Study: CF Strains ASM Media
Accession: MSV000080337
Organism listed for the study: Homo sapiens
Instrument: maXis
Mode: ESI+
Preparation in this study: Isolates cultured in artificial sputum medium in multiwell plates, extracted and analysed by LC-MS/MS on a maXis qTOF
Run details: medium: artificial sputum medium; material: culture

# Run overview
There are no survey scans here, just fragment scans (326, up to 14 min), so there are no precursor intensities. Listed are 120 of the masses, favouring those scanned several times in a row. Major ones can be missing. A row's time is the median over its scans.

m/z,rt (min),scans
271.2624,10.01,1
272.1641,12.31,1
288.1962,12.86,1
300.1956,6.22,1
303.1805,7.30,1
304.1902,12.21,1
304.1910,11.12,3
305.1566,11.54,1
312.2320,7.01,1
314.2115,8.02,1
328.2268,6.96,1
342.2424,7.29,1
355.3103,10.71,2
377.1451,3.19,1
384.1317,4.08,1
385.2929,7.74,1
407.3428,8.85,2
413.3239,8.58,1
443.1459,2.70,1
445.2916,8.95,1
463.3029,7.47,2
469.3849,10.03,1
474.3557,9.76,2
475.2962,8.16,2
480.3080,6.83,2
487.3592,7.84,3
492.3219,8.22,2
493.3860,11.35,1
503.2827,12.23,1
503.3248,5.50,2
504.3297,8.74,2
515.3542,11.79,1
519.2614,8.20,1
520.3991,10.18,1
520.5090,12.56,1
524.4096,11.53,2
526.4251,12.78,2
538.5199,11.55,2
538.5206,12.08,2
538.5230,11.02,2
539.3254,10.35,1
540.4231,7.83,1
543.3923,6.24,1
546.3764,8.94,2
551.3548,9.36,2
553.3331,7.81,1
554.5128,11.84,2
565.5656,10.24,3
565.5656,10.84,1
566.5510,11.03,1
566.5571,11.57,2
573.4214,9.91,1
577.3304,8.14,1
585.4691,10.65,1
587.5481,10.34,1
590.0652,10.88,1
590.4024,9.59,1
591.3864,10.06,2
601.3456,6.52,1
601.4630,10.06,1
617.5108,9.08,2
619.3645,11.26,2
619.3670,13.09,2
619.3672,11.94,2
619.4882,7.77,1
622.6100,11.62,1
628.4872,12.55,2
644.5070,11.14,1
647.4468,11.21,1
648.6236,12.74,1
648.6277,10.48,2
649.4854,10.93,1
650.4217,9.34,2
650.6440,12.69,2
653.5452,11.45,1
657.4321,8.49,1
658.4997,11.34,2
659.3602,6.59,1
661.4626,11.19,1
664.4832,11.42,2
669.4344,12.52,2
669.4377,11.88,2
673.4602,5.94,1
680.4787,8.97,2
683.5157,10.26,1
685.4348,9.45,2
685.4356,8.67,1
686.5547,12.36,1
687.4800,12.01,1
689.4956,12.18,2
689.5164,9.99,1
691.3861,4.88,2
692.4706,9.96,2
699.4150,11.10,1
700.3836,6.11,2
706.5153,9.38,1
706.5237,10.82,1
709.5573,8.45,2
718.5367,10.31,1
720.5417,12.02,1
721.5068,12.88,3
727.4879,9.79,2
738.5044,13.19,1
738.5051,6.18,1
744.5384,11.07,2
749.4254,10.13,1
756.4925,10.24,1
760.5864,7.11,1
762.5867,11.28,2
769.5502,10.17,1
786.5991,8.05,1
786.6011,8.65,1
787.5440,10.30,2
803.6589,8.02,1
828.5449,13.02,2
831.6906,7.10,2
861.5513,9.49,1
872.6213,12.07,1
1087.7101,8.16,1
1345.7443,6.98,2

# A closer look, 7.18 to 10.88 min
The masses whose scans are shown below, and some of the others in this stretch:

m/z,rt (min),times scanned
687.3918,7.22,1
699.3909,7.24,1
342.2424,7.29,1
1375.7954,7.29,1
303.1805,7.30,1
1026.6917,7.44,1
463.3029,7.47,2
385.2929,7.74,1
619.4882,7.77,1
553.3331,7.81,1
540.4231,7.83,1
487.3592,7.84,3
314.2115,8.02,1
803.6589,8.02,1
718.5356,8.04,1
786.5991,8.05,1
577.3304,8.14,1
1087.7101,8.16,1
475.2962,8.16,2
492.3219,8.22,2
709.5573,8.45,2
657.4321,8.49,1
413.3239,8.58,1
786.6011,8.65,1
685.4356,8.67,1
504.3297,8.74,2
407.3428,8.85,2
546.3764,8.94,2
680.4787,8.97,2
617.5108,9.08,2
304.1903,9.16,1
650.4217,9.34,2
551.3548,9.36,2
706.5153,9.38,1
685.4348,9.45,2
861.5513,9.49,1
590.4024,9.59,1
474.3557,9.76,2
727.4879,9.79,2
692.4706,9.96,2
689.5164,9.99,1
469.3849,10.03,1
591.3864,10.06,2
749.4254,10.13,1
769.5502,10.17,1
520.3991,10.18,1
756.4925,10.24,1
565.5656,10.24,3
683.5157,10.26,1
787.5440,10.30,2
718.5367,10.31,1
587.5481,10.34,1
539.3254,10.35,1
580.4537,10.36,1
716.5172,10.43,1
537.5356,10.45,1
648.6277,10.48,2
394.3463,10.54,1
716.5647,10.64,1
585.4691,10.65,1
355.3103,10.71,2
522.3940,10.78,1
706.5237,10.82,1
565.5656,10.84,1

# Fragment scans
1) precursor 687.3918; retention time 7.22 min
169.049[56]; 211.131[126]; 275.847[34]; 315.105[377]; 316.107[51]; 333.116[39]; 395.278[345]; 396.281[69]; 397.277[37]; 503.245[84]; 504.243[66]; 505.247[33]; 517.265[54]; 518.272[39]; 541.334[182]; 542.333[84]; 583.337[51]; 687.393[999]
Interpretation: Ion C33H60NaO13+, likely [M+Na]+ of C33H60O13; structure open.
Peak assignments: m/z 169.049 C8H9O4+; m/z 211.131 C10H20NaO3+; m/z 397.277 C19H41O8+; m/z 541.334 C27H50NaO9+; m/z 583.337 C27H51O13+; m/z 687.393 precursor
Possible structures for C33H60O13 [M+Na]+ (probability): CCCCCCCCC(CC(=O)O)OC(=O)CC(CCCCCCC)OC1OC(C)C(O)C(O)C1OC1OC(C)C(O)C(O)C1O (in silico), p=0.08; CCCCCCCC(CC(=O)OC)OC(=O)CC(CCCCCCC)OC1OC(C)C(O)C(O)C1OC1OC(C)C(O)C(O)C1O (in silico), p=0.03; other, p=0.89

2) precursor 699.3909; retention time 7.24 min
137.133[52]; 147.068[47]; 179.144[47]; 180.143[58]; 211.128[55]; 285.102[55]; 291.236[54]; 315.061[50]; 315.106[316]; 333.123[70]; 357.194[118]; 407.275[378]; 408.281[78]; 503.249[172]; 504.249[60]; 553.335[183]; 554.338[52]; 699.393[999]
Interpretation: Ion C34H60NaO13+, likely [M+Na]+ of C34H60O13; structure open. This scan alone may not settle the call.
Peak assignments: m/z 137.133 C10H17+; m/z 179.144 C12H19O+; m/z 357.194 C18H29O7+; m/z 407.275 C22H40NaO5+; m/z 553.335 C28H50NaO9+; m/z 699.393 precursor
Possible structures for C34H60O13 [M+Na]+ (probability): CCCCCCCC=CC(CC(=O)O)OC(=O)CC(CCCCCCC)OC1OC(C)C(O)C(O)C1OC1OC(C)C(O)C(O)C1O (in silico), p=0.11; other, p=0.89

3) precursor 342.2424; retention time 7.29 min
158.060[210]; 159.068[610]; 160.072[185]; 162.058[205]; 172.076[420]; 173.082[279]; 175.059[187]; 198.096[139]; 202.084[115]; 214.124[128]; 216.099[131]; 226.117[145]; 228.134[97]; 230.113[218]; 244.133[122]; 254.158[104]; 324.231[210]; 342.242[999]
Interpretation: Composition C22H32NO2+; not identified further.

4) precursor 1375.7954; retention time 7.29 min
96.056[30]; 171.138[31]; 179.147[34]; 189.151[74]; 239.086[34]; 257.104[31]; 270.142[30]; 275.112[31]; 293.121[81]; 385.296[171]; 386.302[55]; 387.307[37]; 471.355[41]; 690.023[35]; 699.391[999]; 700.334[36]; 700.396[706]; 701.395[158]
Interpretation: Appears at about the same time as scan 2, and together they fit one molecule, C34H60O13, as [M+Na]+ there and [2M+Na]+ here. So this ion is probably C68H120NaO26+.

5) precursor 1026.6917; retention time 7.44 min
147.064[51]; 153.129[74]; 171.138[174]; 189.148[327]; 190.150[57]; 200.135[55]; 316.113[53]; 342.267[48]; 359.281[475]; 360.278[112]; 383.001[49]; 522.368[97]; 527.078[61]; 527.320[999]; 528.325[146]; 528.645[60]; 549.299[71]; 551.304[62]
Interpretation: Tentative composition C52H100NO18+. This ion alone may not settle the call. Much of the strong signal is not assigned to this ion.

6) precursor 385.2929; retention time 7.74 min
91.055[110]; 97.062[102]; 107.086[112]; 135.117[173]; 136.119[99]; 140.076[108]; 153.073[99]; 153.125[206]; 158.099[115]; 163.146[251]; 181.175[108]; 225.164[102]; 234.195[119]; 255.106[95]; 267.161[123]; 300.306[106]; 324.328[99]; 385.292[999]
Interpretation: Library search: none. No confident formula. Small ions: 135.117 C10H15+, 107.086 C8H11+, 91.055 C7H7+. Often a marker: 91.055 (benzyl or tropylium); isomers are possible.

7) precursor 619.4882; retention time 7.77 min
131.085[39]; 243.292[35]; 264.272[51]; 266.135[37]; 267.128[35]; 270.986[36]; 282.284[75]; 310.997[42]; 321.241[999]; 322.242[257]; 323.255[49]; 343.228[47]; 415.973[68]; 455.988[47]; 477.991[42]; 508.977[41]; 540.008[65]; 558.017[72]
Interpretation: Composition C36H68NaO6+; not identified further.
Peak assignments: m/z 323.255 C18H36NaO3+

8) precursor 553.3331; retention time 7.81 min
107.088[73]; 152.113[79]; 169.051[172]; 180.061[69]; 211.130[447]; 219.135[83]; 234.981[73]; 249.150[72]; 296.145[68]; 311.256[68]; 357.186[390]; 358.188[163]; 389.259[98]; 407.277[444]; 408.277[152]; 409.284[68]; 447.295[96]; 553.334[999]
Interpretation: Ion C28H50NaO9+, likely [M+Na]+ of C28H50O9; structure open. This scan alone may not settle the call.
Peak assignments: m/z 169.051 C8H9O4+; m/z 211.130 C10H20NaO3+; m/z 219.135 C12H20NaO2+; m/z 249.150 C15H21O3+; m/z 357.186 C16H30NaO7+; m/z 407.277 C22H40NaO5+; m/z 553.334 precursor
Possible structures for C28H50O9 [M+Na]+ (probability): CCCCCCC=CCC(CC(=O)OC(CCCCCCC)CC(=O)O)OC1OC(C)C(O)C(O)C1O, p=0.11; CCCCCCCC=CC(CC(=O)O)OC(=O)CC(CCCCCCC)OC1OC(C)C(O)C(O)C1O (in silico), p=0.10; other, p=0.79

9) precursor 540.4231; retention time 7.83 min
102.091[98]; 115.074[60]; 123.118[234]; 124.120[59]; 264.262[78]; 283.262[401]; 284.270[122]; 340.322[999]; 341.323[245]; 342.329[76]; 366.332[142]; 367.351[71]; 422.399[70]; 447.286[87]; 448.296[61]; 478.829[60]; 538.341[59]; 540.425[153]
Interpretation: Ion C31H58NO6+, likely [M+H]+ of C31H57NO6; structure open.
Peak assignments: m/z 102.091 C5H12NO+; m/z 123.118 C9H15+; m/z 283.262 C18H35O2+; m/z 340.322 C21H42NO2+; m/z 422.399 C27H52NO2+; m/z 540.425 precursor
Possible structures for C31H57NO6 [M+H]+ (probability): CCCCCCCCCCCCCCCC(=O)OCCN1C(C)(C)CC(OC(=O)CCC(=O)O)CC1(C)C (in silico), p=0.23; other, p=0.77

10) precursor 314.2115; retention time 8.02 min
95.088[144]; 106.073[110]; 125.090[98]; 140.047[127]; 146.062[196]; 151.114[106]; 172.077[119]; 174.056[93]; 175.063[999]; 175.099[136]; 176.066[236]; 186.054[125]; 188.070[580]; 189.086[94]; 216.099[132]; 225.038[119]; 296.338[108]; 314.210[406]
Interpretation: Ion C20H28NO2+, likely [M+H]+ of C20H27NO2; structure open.
Peak assignments: m/z 174.056 C10H8NO2+; m/z 186.054 C11H8NO2+; m/z 188.070 C11H10NO2+; m/z 314.210 precursor
Possible structures for C20H27NO2 [M+H]+ (probability): 1-hydroxy-2-[(Z)-undec-4-enyl]quinolin-4-one, CCCCCCC=CCCCc1cc(=O)c2ccccc2n1O, p=0.13; other, p=0.87

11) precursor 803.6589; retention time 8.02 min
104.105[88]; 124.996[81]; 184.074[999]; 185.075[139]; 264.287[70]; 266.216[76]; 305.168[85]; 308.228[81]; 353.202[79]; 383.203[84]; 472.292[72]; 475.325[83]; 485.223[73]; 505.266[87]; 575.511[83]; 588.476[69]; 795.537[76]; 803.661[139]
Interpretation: Tentatively the lipid SM 40:1;O3 (C45H91N2O7P, [M+H]+). This scan alone may not settle the call.
Peak assignments: m/z 184.074 C5H15NO4P+; m/z 588.476 C33H67NO5P+; m/z 803.661 precursor

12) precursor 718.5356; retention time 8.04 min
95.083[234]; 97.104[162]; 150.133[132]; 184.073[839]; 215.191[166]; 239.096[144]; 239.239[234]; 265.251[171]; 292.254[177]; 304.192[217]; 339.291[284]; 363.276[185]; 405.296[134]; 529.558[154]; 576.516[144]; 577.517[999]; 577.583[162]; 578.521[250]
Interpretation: Composition C39H77NO8P+; not identified further.
Peak assignments: m/z 184.073 C5H15NO4P+; m/z 239.239 C16H31O+; m/z 265.251 C18H33O+; m/z 304.192 C18H26NO3+; m/z 339.291 C21H39O3+; m/z 577.517 C37H69O4+

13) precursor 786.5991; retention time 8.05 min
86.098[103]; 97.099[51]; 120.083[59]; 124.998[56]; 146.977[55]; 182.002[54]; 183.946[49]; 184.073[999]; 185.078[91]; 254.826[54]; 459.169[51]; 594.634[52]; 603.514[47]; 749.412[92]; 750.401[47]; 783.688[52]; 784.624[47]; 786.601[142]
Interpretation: Composition C44H85NO8P+; not identified further. Likely class: Glycerophospholipids.
Peak assignments: m/z 184.073 C5H15NO4P+; m/z 786.601 precursor

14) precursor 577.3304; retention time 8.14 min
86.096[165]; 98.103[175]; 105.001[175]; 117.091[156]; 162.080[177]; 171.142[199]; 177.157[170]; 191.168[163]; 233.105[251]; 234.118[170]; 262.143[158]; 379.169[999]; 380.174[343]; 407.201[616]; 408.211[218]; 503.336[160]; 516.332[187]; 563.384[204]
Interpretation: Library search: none. No confident formula. Small ions: 86.096 C5H12N+. Often a marker: 86.096 (leucine or isoleucine immonium); isomers are possible.

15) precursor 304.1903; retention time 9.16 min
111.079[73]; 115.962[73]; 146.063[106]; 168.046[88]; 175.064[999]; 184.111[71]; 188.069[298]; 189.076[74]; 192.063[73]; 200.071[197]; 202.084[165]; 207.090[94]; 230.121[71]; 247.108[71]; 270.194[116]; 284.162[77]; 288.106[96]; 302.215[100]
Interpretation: Composition C18H26NO3+; not identified further.
Peak assignments: m/z 184.111 C13H14N+

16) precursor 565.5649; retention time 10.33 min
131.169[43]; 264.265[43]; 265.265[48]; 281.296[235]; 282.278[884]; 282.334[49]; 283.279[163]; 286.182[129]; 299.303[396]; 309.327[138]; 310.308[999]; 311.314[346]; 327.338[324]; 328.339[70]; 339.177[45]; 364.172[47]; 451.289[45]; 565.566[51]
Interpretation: Likely N-[2-(hexadecanoylamino)ethyl]octadecanamide, CCCCCCCCCCCCCCCCCC(=O)NCCNC(=O)CCCCCCCCCCCCCCC or a close isomer (C36H72N2O2, [M+H]+). Likely class: Fatty Acyls.
Peak assignments: m/z 265.265 C17H33N2+; m/z 281.296 C18H37N2+; m/z 282.278 C18H36NO+; m/z 299.303 C18H39N2O+; m/z 309.327 C20H41N2+; m/z 310.308 C20H40NO+; m/z 327.338 C20H43N2O+; m/z 565.566 precursor

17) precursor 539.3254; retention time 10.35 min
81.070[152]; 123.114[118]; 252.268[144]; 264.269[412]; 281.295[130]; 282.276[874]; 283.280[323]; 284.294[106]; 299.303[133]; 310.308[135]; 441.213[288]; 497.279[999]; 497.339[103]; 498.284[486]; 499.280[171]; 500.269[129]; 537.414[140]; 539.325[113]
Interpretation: Tentative composition C31H49NaO4P+. This ion alone may not settle the call.

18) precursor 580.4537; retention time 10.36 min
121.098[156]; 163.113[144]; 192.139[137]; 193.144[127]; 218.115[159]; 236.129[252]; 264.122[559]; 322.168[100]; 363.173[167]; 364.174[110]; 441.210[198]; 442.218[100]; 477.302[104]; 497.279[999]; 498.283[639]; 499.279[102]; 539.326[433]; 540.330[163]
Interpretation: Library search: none. No confident formula.

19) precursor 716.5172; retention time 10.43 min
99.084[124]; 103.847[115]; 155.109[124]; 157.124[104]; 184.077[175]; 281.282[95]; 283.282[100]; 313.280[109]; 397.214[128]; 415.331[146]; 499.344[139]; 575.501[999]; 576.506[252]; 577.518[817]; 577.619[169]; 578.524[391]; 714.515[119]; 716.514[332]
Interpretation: Tentative composition C39H75NO8P+.
Peak assignments: m/z 157.124 C9H17O2+; m/z 184.077 C12H10NO+; m/z 281.282 C19H37O+; m/z 415.331 C24H48O3P+; m/z 575.501 C37H67O4+; m/z 577.518 C37H69O4+; m/z 716.514 precursor

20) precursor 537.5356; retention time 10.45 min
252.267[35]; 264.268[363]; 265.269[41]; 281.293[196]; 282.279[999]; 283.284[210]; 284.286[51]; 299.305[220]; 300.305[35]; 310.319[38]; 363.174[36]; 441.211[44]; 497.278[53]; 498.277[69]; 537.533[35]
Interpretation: Tentative composition C34H69N2O2+.
Peak assignments: m/z 264.268 C18H34N+; m/z 281.293 C18H37N2+; m/z 282.279 C18H36NO+; m/z 299.305 C18H39N2O+; m/z 537.533 precursor
Possible structures for C34H68N2O2 [M+H]+ (probability): N-[2-(hexadecanoylamino)ethyl]hexadecanamide, CCCCCCCCCCCCCCCC(=O)NCCNC(=O)CCCCCCCCCCCCCCC, p=0.33; N-(2-aminoethyl)-N-hexadecanoylhexadecanamide, CCCCCCCCCCCCCCCC(=O)N(CCN)C(=O)CCCCCCCCCCCCCCC, p=0.04; other, p=0.63

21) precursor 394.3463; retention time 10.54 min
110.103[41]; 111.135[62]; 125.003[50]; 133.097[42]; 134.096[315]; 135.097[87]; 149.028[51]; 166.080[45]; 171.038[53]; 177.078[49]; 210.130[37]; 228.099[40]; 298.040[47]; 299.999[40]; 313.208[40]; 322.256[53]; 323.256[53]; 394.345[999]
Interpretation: [M+H]+ of C28H43N; a weak lead is DODPA, CC(C)(C)CC(C)(C)c1ccc(Nc2ccc(C(C)(C)CC(C)(C)C)cc2)cc1 or something close to it.

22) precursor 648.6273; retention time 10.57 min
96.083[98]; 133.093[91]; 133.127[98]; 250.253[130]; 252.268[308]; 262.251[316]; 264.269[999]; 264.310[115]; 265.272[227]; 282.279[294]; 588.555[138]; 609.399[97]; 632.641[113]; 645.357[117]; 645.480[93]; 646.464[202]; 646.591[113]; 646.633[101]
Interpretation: Lipid: Cer 42:2;O2 (C42H81NO3, [M+H]+).
Peak assignments: m/z 250.253 C17H32N+; m/z 252.268 C17H34N+; m/z 262.251 C18H32N+; m/z 264.269 C18H34N+; m/z 282.279 C18H36NO+

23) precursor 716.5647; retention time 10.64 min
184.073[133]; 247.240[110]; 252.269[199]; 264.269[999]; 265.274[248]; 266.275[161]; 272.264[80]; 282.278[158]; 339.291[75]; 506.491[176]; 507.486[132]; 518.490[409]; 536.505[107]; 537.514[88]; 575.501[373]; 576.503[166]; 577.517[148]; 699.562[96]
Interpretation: Ion C40H78NO9+, likely [M+H]+ of C40H77NO9; structure open. Likely class: Sphingolipids.
Peak assignments: m/z 247.240 C18H31+; m/z 252.269 C17H34N+; m/z 264.269 C18H34N+; m/z 282.278 C18H36NO+; m/z 339.291 C21H39O3+; m/z 506.491 C33H64NO2+; m/z 518.490 C34H64NO2+; m/z 536.505 C34H66NO3+; m/z 575.501 C37H67O4+; m/z 577.517 C37H69O4+

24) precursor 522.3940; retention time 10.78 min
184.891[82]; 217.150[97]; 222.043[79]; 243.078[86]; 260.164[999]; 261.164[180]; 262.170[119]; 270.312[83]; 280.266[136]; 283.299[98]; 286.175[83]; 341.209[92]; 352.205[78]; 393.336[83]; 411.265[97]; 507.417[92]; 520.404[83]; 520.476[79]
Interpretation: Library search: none. Ranked ion formulas (unconfirmed): C34H52NO3+ 0.43.

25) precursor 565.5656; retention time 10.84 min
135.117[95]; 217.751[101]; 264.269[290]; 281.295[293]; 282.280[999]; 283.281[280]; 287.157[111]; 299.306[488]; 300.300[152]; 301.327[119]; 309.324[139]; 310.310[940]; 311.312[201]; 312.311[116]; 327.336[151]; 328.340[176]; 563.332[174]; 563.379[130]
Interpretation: [M+H]+ of C36H72N2O2; a weak lead is N-[2-(hexadecanoylamino)ethyl]octadecanamide, CCCCCCCCCCCCCCCCCC(=O)NCCNC(=O)CCCCCCCCCCCCCCC or something close to it. This scan alone may not settle the call.
Peak assignments: m/z 135.117 C10H15+; m/z 264.269 C18H34N+; m/z 281.295 C18H37N2+; m/z 282.280 C18H36NO+; m/z 299.306 C18H39N2O+; m/z 309.324 C20H41N2+; m/z 310.310 C20H40NO+; m/z 327.336 C20H43N2O+

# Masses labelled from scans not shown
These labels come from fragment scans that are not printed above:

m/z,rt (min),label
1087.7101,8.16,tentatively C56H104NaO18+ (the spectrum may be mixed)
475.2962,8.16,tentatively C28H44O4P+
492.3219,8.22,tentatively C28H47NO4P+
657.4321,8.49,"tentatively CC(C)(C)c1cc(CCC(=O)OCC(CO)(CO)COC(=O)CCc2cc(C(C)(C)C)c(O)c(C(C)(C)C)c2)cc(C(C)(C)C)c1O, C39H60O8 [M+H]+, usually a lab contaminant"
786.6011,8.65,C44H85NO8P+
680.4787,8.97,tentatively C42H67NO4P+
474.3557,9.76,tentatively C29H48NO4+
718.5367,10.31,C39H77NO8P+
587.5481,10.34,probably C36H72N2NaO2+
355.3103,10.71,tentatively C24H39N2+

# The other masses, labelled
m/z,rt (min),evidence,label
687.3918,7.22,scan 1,probably C33H60O13 [M+Na]+
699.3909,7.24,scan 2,probably C34H60O13 [M+Na]+
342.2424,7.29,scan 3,probably C22H32NO2+
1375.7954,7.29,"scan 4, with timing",probably [2M+Na]+ of the molecule that gives 699.3909 (C34H60O13)
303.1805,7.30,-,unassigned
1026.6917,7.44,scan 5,tentatively C52H100NO18+ (the spectrum may be mixed)
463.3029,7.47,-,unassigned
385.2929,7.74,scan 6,unassigned
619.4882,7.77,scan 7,C36H68NaO6+
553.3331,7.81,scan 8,probably C28H50O9 [M+Na]+
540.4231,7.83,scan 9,probably C31H57NO6 [M+H]+
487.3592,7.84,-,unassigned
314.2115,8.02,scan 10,probably C20H27NO2 [M+H]+
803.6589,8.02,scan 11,"tentatively SM 40:1;O3, C45H91N2O7P [M+H]+"
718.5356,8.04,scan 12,C39H77NO8P+
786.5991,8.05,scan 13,C44H85NO8P+
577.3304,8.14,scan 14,unassigned
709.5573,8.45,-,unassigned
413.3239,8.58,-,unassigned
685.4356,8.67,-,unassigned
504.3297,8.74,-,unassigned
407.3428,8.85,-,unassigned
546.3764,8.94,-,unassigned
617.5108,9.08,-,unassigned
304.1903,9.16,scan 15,C18H26NO3+
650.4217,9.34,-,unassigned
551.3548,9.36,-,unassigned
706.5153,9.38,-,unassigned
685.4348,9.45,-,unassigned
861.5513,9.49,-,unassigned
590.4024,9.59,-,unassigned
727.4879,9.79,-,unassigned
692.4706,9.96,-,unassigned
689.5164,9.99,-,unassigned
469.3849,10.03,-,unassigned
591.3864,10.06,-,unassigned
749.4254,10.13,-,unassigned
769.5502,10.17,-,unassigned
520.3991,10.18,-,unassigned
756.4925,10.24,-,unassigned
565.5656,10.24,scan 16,"likely N-[2-(hexadecanoylamino)ethyl]octadecanamide or an isomer, C36H72N2O2 [M+H]+, usually a lab contaminant"
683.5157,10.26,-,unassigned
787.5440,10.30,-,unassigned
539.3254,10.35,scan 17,tentatively C31H49NaO4P+
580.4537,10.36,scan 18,unassigned
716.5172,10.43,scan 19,tentatively C39H75NO8P+
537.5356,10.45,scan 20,tentatively C34H69N2O2+
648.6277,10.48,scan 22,"Cer 42:2;O2, C42H81NO3 [M+H]+"
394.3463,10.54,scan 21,"tentatively DODPA or an isomer, C28H43N [M+H]+, usually a lab contaminant"
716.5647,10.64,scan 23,probably C40H77NO9 [M+H]+
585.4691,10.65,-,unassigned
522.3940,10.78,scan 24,unassigned
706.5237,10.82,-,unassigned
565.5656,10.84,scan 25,"tentatively N-[2-(hexadecanoylamino)ethyl]octadecanamide or an isomer, C36H72N2O2 [M+H]+, usually a lab contaminant"

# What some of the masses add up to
- At 7.24 min, 2 masses probably come from one molecule, C34H60O13: 699.3909 [M+Na]+ and 1375.7954 [2M+Na]+.